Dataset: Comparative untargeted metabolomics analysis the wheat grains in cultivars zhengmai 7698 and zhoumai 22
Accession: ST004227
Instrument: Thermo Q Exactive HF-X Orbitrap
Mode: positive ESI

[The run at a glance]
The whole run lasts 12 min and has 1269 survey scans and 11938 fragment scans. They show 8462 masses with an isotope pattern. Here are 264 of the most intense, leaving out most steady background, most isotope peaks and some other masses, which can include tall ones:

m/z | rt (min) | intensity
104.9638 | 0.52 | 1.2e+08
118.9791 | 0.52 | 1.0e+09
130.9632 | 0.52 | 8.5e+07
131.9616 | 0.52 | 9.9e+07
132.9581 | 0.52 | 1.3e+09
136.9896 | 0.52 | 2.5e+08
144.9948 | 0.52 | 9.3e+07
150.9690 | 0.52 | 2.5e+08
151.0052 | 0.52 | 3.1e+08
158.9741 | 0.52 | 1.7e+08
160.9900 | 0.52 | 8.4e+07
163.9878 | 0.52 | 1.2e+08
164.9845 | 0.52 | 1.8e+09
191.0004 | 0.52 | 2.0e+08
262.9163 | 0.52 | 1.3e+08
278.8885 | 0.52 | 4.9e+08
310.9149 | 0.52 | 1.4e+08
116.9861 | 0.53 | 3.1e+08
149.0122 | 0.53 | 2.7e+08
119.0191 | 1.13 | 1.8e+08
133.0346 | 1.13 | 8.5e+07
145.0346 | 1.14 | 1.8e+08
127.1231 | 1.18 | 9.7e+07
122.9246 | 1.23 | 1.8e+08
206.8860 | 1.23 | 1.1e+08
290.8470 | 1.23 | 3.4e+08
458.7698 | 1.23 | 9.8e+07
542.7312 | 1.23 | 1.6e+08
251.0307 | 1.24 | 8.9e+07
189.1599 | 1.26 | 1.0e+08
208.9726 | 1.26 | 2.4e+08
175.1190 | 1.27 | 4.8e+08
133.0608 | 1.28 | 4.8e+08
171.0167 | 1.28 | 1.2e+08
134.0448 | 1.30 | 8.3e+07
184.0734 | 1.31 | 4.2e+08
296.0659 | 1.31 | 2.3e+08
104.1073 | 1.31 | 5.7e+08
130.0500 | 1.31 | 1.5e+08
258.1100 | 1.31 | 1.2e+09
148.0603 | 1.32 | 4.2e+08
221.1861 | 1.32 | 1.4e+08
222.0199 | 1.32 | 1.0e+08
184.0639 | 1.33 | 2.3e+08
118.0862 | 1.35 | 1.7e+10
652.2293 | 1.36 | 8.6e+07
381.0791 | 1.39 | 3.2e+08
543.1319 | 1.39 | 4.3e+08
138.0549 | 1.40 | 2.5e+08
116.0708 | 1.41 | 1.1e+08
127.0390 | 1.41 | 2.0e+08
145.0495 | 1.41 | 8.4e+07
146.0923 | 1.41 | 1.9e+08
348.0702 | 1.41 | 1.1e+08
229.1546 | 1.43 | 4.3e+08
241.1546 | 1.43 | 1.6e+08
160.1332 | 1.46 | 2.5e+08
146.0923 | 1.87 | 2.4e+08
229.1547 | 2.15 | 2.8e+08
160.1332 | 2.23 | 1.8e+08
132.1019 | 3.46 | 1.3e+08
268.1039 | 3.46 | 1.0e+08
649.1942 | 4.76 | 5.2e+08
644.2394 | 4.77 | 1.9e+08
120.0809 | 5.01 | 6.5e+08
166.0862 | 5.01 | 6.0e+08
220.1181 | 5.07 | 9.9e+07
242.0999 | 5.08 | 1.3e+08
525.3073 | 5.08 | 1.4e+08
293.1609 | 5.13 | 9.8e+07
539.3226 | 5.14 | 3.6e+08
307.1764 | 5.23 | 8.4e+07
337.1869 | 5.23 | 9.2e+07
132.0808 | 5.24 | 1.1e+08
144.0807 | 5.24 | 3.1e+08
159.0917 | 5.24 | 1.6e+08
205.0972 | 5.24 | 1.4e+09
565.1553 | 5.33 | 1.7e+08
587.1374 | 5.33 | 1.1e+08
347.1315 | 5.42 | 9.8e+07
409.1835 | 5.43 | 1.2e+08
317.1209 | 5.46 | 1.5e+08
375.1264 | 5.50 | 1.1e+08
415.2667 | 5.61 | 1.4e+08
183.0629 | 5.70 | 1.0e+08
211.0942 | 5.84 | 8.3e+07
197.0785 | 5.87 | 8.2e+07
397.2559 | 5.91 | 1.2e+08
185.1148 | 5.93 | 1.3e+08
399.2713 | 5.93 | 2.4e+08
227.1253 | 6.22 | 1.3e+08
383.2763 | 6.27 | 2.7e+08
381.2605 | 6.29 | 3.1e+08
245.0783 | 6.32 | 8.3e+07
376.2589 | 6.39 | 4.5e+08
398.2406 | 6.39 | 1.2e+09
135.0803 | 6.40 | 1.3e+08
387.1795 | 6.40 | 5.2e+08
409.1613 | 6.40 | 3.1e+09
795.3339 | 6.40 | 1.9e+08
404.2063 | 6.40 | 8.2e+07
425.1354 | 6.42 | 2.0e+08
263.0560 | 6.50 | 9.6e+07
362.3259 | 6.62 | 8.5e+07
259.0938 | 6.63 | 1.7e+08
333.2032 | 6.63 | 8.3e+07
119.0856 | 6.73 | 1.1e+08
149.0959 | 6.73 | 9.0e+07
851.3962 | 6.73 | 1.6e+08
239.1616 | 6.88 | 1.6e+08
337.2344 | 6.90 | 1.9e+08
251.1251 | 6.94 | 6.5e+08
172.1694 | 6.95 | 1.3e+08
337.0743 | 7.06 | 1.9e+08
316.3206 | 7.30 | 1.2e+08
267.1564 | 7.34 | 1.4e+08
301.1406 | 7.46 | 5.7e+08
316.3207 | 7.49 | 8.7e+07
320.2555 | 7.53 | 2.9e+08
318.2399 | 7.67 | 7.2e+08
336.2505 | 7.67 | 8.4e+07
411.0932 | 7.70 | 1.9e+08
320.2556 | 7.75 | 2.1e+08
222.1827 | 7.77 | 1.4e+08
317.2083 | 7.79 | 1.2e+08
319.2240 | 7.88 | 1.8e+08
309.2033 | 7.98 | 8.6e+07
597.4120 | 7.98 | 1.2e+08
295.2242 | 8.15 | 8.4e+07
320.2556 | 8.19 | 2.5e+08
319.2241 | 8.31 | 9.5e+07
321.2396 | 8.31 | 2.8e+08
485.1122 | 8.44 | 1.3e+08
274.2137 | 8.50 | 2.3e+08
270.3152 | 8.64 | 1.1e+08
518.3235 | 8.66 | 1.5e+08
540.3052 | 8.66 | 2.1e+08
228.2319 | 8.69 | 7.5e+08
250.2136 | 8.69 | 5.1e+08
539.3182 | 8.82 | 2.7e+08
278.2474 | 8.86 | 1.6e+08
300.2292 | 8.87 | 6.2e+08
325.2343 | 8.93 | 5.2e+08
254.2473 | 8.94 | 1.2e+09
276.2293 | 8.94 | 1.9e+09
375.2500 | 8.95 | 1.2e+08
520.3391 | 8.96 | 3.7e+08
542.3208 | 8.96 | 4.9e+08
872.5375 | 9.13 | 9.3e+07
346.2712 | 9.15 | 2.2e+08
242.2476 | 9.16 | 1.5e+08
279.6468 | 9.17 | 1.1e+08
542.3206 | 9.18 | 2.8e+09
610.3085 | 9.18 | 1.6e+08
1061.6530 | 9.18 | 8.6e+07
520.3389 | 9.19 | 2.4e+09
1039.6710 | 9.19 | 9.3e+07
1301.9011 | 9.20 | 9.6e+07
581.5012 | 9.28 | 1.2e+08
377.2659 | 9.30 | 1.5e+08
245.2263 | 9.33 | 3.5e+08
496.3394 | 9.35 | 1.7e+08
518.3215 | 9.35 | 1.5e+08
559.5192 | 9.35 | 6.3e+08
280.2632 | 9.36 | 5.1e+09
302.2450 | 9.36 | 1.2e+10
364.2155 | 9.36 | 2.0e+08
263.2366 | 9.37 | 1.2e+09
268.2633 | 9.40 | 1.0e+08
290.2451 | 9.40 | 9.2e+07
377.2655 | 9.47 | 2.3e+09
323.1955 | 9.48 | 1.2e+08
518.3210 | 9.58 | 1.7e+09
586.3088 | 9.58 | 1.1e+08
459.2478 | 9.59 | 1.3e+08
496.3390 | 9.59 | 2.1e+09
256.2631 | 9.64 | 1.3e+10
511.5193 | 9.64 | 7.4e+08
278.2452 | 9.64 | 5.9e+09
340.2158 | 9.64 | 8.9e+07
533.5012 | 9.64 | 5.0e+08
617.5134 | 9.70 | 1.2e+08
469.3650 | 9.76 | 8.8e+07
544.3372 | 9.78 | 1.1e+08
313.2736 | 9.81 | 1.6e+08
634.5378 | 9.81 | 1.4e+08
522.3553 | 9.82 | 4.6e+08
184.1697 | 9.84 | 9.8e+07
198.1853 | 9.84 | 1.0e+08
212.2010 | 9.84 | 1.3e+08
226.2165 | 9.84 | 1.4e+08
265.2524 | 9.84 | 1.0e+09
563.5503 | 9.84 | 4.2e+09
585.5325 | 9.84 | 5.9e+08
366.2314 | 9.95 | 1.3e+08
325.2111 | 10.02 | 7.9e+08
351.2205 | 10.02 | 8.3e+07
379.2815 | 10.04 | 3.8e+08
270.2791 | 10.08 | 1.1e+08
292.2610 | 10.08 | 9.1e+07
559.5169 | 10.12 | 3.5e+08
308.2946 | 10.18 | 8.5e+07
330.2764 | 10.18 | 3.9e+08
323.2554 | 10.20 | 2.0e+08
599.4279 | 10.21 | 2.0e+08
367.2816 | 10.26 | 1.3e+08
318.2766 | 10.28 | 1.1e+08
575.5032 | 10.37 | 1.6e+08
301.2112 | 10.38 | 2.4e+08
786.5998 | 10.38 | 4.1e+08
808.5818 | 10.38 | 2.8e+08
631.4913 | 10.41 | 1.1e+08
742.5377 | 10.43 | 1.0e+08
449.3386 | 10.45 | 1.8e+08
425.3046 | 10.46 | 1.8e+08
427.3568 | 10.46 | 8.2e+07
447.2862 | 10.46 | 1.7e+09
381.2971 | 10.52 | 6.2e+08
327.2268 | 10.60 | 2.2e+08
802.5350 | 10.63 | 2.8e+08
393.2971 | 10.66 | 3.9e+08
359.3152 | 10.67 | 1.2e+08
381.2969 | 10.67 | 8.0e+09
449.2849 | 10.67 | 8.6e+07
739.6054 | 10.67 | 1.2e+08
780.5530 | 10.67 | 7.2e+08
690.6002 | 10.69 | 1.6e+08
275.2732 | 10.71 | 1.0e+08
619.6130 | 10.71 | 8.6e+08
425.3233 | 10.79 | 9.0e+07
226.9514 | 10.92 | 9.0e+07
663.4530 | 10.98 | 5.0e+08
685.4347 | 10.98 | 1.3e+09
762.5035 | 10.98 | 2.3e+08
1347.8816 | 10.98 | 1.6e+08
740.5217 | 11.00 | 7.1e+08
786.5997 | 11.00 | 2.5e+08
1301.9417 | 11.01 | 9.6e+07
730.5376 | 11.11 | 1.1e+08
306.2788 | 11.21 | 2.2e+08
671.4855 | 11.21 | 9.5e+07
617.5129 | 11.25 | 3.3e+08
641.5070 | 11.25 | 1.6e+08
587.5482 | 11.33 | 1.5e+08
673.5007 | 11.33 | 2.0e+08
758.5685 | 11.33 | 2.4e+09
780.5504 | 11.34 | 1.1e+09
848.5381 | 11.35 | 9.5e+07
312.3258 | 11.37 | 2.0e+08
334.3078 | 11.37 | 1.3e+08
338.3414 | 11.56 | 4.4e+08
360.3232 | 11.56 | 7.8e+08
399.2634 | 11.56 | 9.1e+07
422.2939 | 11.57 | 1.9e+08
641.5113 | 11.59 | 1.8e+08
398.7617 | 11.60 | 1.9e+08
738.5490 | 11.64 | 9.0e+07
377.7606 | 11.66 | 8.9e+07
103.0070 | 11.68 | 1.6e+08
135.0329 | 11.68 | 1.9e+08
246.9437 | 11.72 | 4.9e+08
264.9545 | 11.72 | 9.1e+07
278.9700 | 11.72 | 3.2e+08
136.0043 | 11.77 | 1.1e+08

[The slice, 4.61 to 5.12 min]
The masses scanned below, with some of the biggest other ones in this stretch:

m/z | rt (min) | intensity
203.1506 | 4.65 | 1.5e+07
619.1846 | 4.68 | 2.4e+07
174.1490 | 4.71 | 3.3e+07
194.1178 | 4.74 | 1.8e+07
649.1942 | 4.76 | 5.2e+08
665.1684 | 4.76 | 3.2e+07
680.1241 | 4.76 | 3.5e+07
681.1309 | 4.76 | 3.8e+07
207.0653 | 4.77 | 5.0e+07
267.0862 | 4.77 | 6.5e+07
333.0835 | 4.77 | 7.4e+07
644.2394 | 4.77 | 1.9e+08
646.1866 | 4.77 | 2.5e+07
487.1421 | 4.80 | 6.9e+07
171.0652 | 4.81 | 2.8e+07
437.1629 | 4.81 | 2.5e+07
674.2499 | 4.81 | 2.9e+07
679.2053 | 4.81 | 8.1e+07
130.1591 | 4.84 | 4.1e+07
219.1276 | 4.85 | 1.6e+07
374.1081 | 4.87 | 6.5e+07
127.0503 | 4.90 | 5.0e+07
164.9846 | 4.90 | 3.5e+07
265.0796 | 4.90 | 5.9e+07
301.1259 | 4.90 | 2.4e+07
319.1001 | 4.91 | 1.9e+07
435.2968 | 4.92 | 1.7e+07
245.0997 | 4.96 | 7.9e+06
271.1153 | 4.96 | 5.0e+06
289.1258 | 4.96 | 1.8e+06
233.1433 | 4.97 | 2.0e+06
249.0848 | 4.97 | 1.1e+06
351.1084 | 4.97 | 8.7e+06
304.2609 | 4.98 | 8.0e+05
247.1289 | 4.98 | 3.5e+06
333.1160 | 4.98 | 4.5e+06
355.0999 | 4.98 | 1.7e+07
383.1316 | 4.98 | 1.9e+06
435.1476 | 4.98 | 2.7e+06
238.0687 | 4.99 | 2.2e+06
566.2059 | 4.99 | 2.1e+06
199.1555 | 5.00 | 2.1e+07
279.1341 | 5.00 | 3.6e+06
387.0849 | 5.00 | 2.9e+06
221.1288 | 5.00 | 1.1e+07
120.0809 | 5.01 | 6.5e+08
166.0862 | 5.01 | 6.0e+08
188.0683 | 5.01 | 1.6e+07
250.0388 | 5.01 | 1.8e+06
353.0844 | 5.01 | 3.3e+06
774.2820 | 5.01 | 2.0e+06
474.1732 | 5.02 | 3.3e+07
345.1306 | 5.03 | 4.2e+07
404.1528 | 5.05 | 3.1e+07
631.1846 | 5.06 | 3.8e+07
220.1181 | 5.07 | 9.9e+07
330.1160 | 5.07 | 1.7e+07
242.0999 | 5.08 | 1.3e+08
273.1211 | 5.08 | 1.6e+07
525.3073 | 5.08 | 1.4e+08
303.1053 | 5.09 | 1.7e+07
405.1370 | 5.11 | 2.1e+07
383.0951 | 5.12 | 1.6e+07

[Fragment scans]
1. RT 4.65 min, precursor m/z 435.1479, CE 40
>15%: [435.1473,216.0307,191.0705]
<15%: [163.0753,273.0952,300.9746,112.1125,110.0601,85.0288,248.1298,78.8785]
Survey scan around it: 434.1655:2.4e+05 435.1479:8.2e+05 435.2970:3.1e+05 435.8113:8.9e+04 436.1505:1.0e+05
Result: Precursor loses C6H10O5 to 273.0952. Small ions: 112.1125 C7H14N+, 85.0288 C4H5O2+. Ranked ion formulas (unconfirmed): C23H23N4O3S+, score 0.25. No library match.

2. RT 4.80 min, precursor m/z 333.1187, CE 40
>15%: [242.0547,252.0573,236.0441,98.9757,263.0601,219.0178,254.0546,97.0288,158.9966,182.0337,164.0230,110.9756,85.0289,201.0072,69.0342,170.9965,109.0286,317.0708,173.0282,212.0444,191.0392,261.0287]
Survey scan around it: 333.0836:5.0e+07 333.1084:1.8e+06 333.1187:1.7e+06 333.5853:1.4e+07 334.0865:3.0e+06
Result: Small ions: 97.0288 C5H5O2+, 85.0289 C4H5O2+, 69.0342 C4H5O+. Formula: undetermined. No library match. The spectrum may be mixed.

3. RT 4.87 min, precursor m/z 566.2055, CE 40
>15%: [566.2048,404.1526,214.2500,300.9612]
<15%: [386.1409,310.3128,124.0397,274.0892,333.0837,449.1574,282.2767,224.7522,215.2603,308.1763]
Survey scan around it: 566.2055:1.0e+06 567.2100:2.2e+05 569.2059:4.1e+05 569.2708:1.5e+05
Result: Precursor loses C6H10O5 to 404.1526. Small ions: 124.0397 C6H6NO2+. Formula: undetermined. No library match.

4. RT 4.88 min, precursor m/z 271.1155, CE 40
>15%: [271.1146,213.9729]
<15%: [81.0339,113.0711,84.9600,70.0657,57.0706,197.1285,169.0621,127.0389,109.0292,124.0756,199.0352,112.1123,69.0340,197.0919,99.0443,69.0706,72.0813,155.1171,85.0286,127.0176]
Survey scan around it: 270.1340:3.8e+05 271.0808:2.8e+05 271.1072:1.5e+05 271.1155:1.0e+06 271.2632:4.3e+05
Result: Small ions: 113.0711 C5H9N2O+, 112.1123 C7H14N+, 99.0443 C5H7O2+, 85.0286 C4H5O2+, 81.0339 C5H5O+, 72.0813 C4H10N+, 70.0657 C4H8N+, 69.0706 C5H9+, 69.0340 C4H5O+, 57.0706 C4H9+. Possible markers: 70.0657 (proline immonium). Formula: undetermined. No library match. The spectrum may be mixed.

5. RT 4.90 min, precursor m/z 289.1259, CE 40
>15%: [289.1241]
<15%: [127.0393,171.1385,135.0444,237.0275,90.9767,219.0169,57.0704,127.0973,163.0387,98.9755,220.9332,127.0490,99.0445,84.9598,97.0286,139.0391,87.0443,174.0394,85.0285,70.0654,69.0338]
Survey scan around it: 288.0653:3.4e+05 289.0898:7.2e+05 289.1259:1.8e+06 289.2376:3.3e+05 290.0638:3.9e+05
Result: Small ions: 99.0445 C5H7O2+, 87.0443 C4H7O2+, 85.0285 C4H5O2+, 70.0654 C4H8N+, 69.0338 C4H5O+, 57.0704 C4H9+. Possible markers: 70.0654 (proline immonium). Formula: undetermined. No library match.

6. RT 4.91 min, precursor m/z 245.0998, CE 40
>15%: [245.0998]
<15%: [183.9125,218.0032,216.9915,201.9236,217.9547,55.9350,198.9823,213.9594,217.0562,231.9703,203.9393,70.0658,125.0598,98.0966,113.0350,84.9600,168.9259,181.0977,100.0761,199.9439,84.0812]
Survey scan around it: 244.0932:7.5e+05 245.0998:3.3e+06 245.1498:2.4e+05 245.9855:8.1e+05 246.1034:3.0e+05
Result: Small ions: 113.0350 C4H5N2O2+, 100.0761 C5H10NO+, 98.0966 C6H12N+, 84.0812 C5H10N+, 70.0658 C4H8N+. Possible markers: 84.0812 (lysine or pipecolate immonium), 70.0658 (proline immonium). Formula: undetermined. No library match.

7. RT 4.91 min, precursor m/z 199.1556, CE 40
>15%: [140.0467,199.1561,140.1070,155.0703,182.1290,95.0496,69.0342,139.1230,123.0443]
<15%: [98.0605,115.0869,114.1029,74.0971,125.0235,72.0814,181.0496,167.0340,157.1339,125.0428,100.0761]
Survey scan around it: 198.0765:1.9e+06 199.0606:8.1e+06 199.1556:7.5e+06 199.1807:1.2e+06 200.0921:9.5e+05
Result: Likely formula C9H18N4O ([M+H]+, ion C9H19N4O+). The spectrum may be mixed.
Assigned peaks:
- 199.1561 C9H19N4O+ precursor
- 182.1290 C9H16N3O+ (loss of NH3)
- 140.1070 C8H14NO+ (loss of CH5N3)
- 139.1230 C8H15N2+ (loss of CH4N2O)
- 115.0869 C5H11N2O+ (loss of C4H8N2)
- 114.1029 C5H12N3+ (loss of C4H7NO)
- 98.0605 C5H8NO+
- 95.0496 C6H7O+
- 74.0971 C4H12N+
- 72.0814 C4H10N+
- 69.0342 C4H5O+
Candidates for C9H18N4O [M+H]+, with the chance of each:
- N=C(N)NCCCCNC(=O)C1CC1 (in silico), p=0.10
- CC=CC(=O)NCCCCNC(=N)N (in silico), p=0.04
- not listed, p=0.86

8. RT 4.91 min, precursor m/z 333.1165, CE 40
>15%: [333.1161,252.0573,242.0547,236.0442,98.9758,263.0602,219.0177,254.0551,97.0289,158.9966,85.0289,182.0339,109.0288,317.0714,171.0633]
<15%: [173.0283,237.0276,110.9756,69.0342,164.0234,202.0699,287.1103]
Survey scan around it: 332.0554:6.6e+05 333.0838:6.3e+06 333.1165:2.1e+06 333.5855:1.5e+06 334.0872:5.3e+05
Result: Ion formula C12H22NaO9+; adduct and structure open. This scan alone may not settle the call. The spectrum may be mixed.

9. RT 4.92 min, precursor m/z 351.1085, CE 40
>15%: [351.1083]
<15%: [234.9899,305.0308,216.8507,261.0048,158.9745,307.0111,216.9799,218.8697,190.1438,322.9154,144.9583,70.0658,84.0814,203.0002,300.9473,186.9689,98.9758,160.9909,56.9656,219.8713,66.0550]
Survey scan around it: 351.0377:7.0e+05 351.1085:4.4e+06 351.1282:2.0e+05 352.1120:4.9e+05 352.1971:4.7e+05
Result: Small ions: 84.0814 C5H10N+, 70.0658 C4H8N+. Formula: undetermined. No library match.

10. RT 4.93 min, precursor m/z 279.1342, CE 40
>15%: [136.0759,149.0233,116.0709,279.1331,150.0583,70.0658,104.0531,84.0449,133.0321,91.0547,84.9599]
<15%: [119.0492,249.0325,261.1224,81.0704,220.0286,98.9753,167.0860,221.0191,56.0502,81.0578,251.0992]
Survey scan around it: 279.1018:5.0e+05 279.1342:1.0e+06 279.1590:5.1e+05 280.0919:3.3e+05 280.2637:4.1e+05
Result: [M+H]+ of C14H18N2O4; probably tyrosyl-proline, NC(Cc1ccc(O)cc1)C(=O)N1CCCC1C(=O)O or a near isomer. The spectrum may be mixed.
Assigned peaks:
- 279.1331 C14H19N2O4+ precursor
- 167.0860 C13H11+
- 149.0233 C8H5O3+
- 136.0759 C8H10NO+
- 119.0492 C8H7O+
- 116.0709 C5H10NO2+
- 91.0547 C7H7+
- 84.0449 C4H6NO+
- 81.0704 C6H9+
- 70.0658 C4H8N+
- 56.0502 C3H6N+

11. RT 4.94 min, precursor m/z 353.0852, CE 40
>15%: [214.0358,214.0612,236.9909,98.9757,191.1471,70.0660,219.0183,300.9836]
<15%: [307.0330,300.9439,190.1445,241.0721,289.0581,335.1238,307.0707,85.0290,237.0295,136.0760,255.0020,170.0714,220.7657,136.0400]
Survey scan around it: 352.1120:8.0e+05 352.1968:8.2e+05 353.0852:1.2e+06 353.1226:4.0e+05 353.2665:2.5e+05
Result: Small ions: 170.0714 C10H8N3+, 85.0290 C4H5O2+, 70.0660 C4H8N+. Possible markers: 70.0660 (proline immonium). Ranked ion formulas (unconfirmed): C15H14N4NaO5+, score 0.12; C10H18N4O8P+, score 0.11. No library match. The spectrum may be mixed.

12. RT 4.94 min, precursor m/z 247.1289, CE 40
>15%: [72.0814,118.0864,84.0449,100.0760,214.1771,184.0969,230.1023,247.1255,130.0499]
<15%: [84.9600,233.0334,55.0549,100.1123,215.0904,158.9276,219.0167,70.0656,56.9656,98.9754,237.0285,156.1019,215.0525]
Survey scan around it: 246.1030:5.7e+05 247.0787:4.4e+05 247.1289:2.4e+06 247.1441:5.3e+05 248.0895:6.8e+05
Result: Tentatively gamma-glutamylvaline, CC(C)C(NC(=O)CCC(N)C(=O)O)C(=O)O (C10H18N2O5, [M+H]+).
Assigned peaks:
- 230.1023 C10H16NO5+ (loss of NH3)
- 184.0969 C9H14NO3+ (loss of CH5NO2)
- 156.1019 C8H14NO2+ (loss of C2H5NO3)
- 130.0499 C5H8NO3+
- 118.0864 C5H12NO2+
- 100.1123 C6H14N+
- 100.0760 C5H10NO+
- 84.0449 C4H6NO+
- 72.0814 C4H10N+
- 70.0656 C4H8N+
- 55.0549 C4H7+
Candidates for C10H18N2O5 [M+H]+, with the chance of each:
- gamma-glutamylvaline, CC(C)C(NC(=O)CCC(N)C(=O)O)C(=O)O, p=0.67
- 2-amino-5-[[(1S)-1-carboxybutyl]amino]-5-oxopentanoic acid, CCCC(NC(=O)CCC(N)C(=O)O)C(=O)O, p=0.04
- not listed, p=0.29

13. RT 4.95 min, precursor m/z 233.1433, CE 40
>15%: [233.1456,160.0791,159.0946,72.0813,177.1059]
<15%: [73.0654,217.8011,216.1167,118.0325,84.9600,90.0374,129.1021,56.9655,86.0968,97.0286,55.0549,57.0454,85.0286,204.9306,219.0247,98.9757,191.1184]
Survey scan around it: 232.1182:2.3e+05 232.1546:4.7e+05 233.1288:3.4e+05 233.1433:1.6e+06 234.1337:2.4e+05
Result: Precursor loses NH3 to 216.1167. Small ions: 86.0968 C5H12N+, 73.0654 C4H9O+, 72.0813 C4H10N+, 57.0454 C2H5N2+, 55.0549 C4H7+. Ranked ion formulas (unconfirmed): C9H21N4OS+, score 0.34. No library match.

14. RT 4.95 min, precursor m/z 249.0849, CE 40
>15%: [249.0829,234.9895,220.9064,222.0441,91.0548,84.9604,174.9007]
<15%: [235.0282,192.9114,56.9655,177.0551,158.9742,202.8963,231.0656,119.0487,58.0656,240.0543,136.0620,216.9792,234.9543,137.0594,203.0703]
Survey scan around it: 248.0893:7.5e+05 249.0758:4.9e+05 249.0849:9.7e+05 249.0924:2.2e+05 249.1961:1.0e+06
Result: Ion formula C10H14N2NaO4+; adduct and structure open. This ion alone may not settle the call. The spectrum may be mixed.

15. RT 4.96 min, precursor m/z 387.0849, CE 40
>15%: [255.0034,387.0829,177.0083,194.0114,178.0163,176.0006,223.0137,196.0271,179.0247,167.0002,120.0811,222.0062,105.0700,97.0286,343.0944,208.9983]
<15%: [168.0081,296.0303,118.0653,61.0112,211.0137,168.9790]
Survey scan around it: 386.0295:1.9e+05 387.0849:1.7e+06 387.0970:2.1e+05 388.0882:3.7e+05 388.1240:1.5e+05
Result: Small ions: 120.0811 C8H10N+, 118.0653 C8H8N+, 105.0700 C8H9+, 97.0286 C5H5O2+. Possible markers: 120.0811 (phenylalanine immonium). Formula: undetermined. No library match.

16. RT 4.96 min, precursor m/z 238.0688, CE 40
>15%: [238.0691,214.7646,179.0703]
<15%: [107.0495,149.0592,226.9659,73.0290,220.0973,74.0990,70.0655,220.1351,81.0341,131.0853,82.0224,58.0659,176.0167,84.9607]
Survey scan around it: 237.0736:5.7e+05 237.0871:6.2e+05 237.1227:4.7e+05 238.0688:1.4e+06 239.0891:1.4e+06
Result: Small ions: 107.0495 C7H7O+, 81.0341 C5H5O+, 73.0290 C3H5O2+, 70.0655 C4H8N+, 58.0659 C3H8N+. Formula: undetermined. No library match.

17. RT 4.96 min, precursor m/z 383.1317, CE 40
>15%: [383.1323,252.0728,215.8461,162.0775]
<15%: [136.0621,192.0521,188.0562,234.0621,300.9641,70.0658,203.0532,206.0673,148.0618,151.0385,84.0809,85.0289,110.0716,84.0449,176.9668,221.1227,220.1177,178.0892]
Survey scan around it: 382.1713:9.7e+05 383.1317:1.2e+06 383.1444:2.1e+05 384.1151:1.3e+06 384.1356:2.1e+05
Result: Best ion formula, uncertain: C14H19N6O7+.
Assigned peaks:
- 383.1323 C14H19N6O7+ precursor
- 252.0728 C9H10N5O4+
- 192.0521 C7H6N5O2+
- 162.0775 C7H8N5+
- 151.0385 C8H7O3+
- 136.0621 C5H6N5+
- 85.0289 C4H5O2+
- 84.0809 C5H10N+
- 70.0658 C4H8N+

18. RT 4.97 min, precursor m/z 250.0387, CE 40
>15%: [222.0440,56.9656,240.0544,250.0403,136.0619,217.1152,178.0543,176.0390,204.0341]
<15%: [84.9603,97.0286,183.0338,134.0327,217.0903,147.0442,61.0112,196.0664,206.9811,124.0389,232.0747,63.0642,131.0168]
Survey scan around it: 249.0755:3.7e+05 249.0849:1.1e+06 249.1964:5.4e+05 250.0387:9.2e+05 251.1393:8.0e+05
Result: Probably not a sample metabolite as such: calcium adduct ion, CaC10H12NO4+.

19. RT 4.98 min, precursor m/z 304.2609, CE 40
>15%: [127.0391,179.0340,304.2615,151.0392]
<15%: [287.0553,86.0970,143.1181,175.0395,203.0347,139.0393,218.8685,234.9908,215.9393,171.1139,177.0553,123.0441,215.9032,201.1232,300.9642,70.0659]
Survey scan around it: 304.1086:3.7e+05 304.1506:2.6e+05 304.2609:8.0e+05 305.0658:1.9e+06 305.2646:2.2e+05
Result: Ion formula C18H35NNaO+; adduct and structure open. This ion alone may not settle the call. The spectrum may be mixed.

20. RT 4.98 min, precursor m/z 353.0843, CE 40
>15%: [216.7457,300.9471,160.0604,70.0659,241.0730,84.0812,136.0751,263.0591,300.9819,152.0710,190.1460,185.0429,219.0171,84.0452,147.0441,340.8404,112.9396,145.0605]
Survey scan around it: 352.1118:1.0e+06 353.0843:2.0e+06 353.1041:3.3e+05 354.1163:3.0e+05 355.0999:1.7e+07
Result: Small ions: 152.0710 C8H10NO2+, 145.0605 C5H9N2O3+, 84.0812 C5H10N+, 84.0452 C4H6NO+, 70.0659 C4H8N+. Possible markers: 84.0812 (lysine or pipecolate immonium), 84.0452 (glutamate or glutamine fragment), 70.0659 (proline immonium). Formula: undetermined. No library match.

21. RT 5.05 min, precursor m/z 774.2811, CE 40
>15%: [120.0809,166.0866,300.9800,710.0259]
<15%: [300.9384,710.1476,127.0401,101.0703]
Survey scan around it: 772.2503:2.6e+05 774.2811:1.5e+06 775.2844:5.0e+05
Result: Small ions: 127.0401 C6H7O3+, 120.0809 C8H10N+. Possible markers: 120.0809 (phenylalanine immonium). Formula: undetermined. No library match.

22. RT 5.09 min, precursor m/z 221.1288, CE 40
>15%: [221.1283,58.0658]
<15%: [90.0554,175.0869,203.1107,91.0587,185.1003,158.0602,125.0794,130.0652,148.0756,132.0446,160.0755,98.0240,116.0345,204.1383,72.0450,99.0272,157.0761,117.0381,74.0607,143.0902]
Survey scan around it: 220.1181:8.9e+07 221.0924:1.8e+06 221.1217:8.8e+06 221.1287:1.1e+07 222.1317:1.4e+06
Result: Best ion formula, uncertain: C12H17N2O2+. This scan alone may not settle the call. The spectrum may be mixed.
Assigned peaks:
- 221.1283 C12H17N2O2+ precursor
- 175.0869 C10H11N2O+ (loss of C2H6O)
- 160.0755 C10H10NO+ (loss of C2H7NO)
- 158.0602 C10H8NO+
- 157.0761 C10H9N2+
- 148.0756 C9H10NO+ (loss of C3H7NO)
- 132.0446 C8H6NO+ (loss of C4H11NO)
- 130.0652 C9H8N+ (loss of C3H9NO2)
- 98.0240 C4H4NO2+
- 90.0554 C3H8NO2+
- 74.0607 C3H8NO+
- 72.0450 C3H6NO+
- 58.0658 C3H8N+

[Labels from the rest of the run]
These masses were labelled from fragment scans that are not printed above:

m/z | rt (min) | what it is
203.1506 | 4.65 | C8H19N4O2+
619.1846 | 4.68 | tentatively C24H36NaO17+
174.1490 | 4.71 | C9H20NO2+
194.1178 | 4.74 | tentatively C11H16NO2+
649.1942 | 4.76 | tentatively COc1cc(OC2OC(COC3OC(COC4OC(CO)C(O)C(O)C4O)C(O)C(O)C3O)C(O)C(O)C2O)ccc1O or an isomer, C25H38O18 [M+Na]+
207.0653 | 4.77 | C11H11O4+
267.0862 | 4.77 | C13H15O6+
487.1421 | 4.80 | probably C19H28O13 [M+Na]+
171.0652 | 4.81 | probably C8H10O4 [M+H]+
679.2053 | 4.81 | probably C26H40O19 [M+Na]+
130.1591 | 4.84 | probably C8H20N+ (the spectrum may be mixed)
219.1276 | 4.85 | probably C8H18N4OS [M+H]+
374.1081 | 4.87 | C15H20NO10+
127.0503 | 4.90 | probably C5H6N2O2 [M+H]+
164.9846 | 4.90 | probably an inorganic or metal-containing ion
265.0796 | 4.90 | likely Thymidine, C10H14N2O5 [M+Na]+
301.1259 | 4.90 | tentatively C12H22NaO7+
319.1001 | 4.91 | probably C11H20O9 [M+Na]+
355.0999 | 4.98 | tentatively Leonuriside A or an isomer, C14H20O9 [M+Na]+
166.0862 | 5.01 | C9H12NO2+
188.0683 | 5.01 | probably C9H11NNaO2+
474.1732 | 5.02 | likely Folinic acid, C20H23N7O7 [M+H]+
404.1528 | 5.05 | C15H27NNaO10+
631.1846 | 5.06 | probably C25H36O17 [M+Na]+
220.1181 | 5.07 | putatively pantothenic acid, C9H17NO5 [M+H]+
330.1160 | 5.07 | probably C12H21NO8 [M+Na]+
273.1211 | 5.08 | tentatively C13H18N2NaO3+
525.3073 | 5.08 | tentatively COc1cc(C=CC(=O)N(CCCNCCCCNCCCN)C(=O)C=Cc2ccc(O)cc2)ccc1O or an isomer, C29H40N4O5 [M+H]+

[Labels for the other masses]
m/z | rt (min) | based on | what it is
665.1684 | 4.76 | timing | probably [M+K]+ of the molecule that gives 649.1942 (C25H38O18)
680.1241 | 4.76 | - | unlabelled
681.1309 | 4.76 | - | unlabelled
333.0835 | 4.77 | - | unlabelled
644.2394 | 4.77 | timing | probably [M+NH4]+ of the molecule that gives 649.1942 (C25H38O18)
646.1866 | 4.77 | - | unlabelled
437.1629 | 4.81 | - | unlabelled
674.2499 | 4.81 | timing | probably [M+NH4]+ of the molecule that gives 679.2053 (C26H40O19)
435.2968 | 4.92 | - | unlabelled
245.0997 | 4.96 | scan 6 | unlabelled
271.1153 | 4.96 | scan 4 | unlabelled
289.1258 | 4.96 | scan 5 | unlabelled
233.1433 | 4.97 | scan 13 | unlabelled
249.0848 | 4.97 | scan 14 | probably C10H14N2NaO4+ (the spectrum may be mixed)
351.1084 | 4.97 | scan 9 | unlabelled
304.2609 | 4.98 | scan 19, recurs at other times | probably C18H35NNaO+ (the spectrum may be mixed) (perhaps background, or a peak's tail)
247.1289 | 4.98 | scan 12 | tentatively gamma-glutamylvaline, C10H18N2O5 [M+H]+
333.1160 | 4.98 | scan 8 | probably C12H22NaO9+ (the spectrum may be mixed)
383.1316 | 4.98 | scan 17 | tentatively C14H19N6O7+
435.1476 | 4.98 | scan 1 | unlabelled
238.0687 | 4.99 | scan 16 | unlabelled
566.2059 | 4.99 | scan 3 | unlabelled
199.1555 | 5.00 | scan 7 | probably C9H18N4O [M+H]+ (the spectrum may be mixed)
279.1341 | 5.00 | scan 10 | likely tyrosyl-proline or an isomer, C14H18N2O4 [M+H]+ (the spectrum may be mixed)
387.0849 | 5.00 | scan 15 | unlabelled
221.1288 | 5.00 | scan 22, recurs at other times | tentatively C12H17N2O2+ (the spectrum may be mixed) (perhaps background, or a peak's tail)
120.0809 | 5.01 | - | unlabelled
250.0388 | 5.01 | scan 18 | probably a calcium adduct ion
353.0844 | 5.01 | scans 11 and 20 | unlabelled
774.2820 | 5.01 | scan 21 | unlabelled
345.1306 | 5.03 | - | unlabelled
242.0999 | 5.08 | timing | probably [M+Na]+ of the molecule that gives 220.1181 (putatively pantothenic acid)
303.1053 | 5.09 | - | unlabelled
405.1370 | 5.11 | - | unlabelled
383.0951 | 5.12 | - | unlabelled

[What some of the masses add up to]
- At 4.76 min, 3 masses probably come from one molecule, tentatively COc1cc(OC2OC(COC3OC(COC4OC(CO)C(O)C(O)C4O)C(O)C(O)C3O)C(O)C(O)C2O)ccc1O or an isomer (C25H38O18): 649.1942 [M+Na]+, 644.2394 [M+NH4]+ and 665.1684 [M+K]+.
- At 4.81 min, 2 masses probably come from one molecule, C26H40O19: 679.2053 [M+Na]+ and 674.2499 [M+NH4]+.
- At 5.07 min, 2 masses probably come from one molecule, putatively pantothenic acid (C9H17NO5): 220.1181 [M+H]+ and 242.0999 [M+Na]+.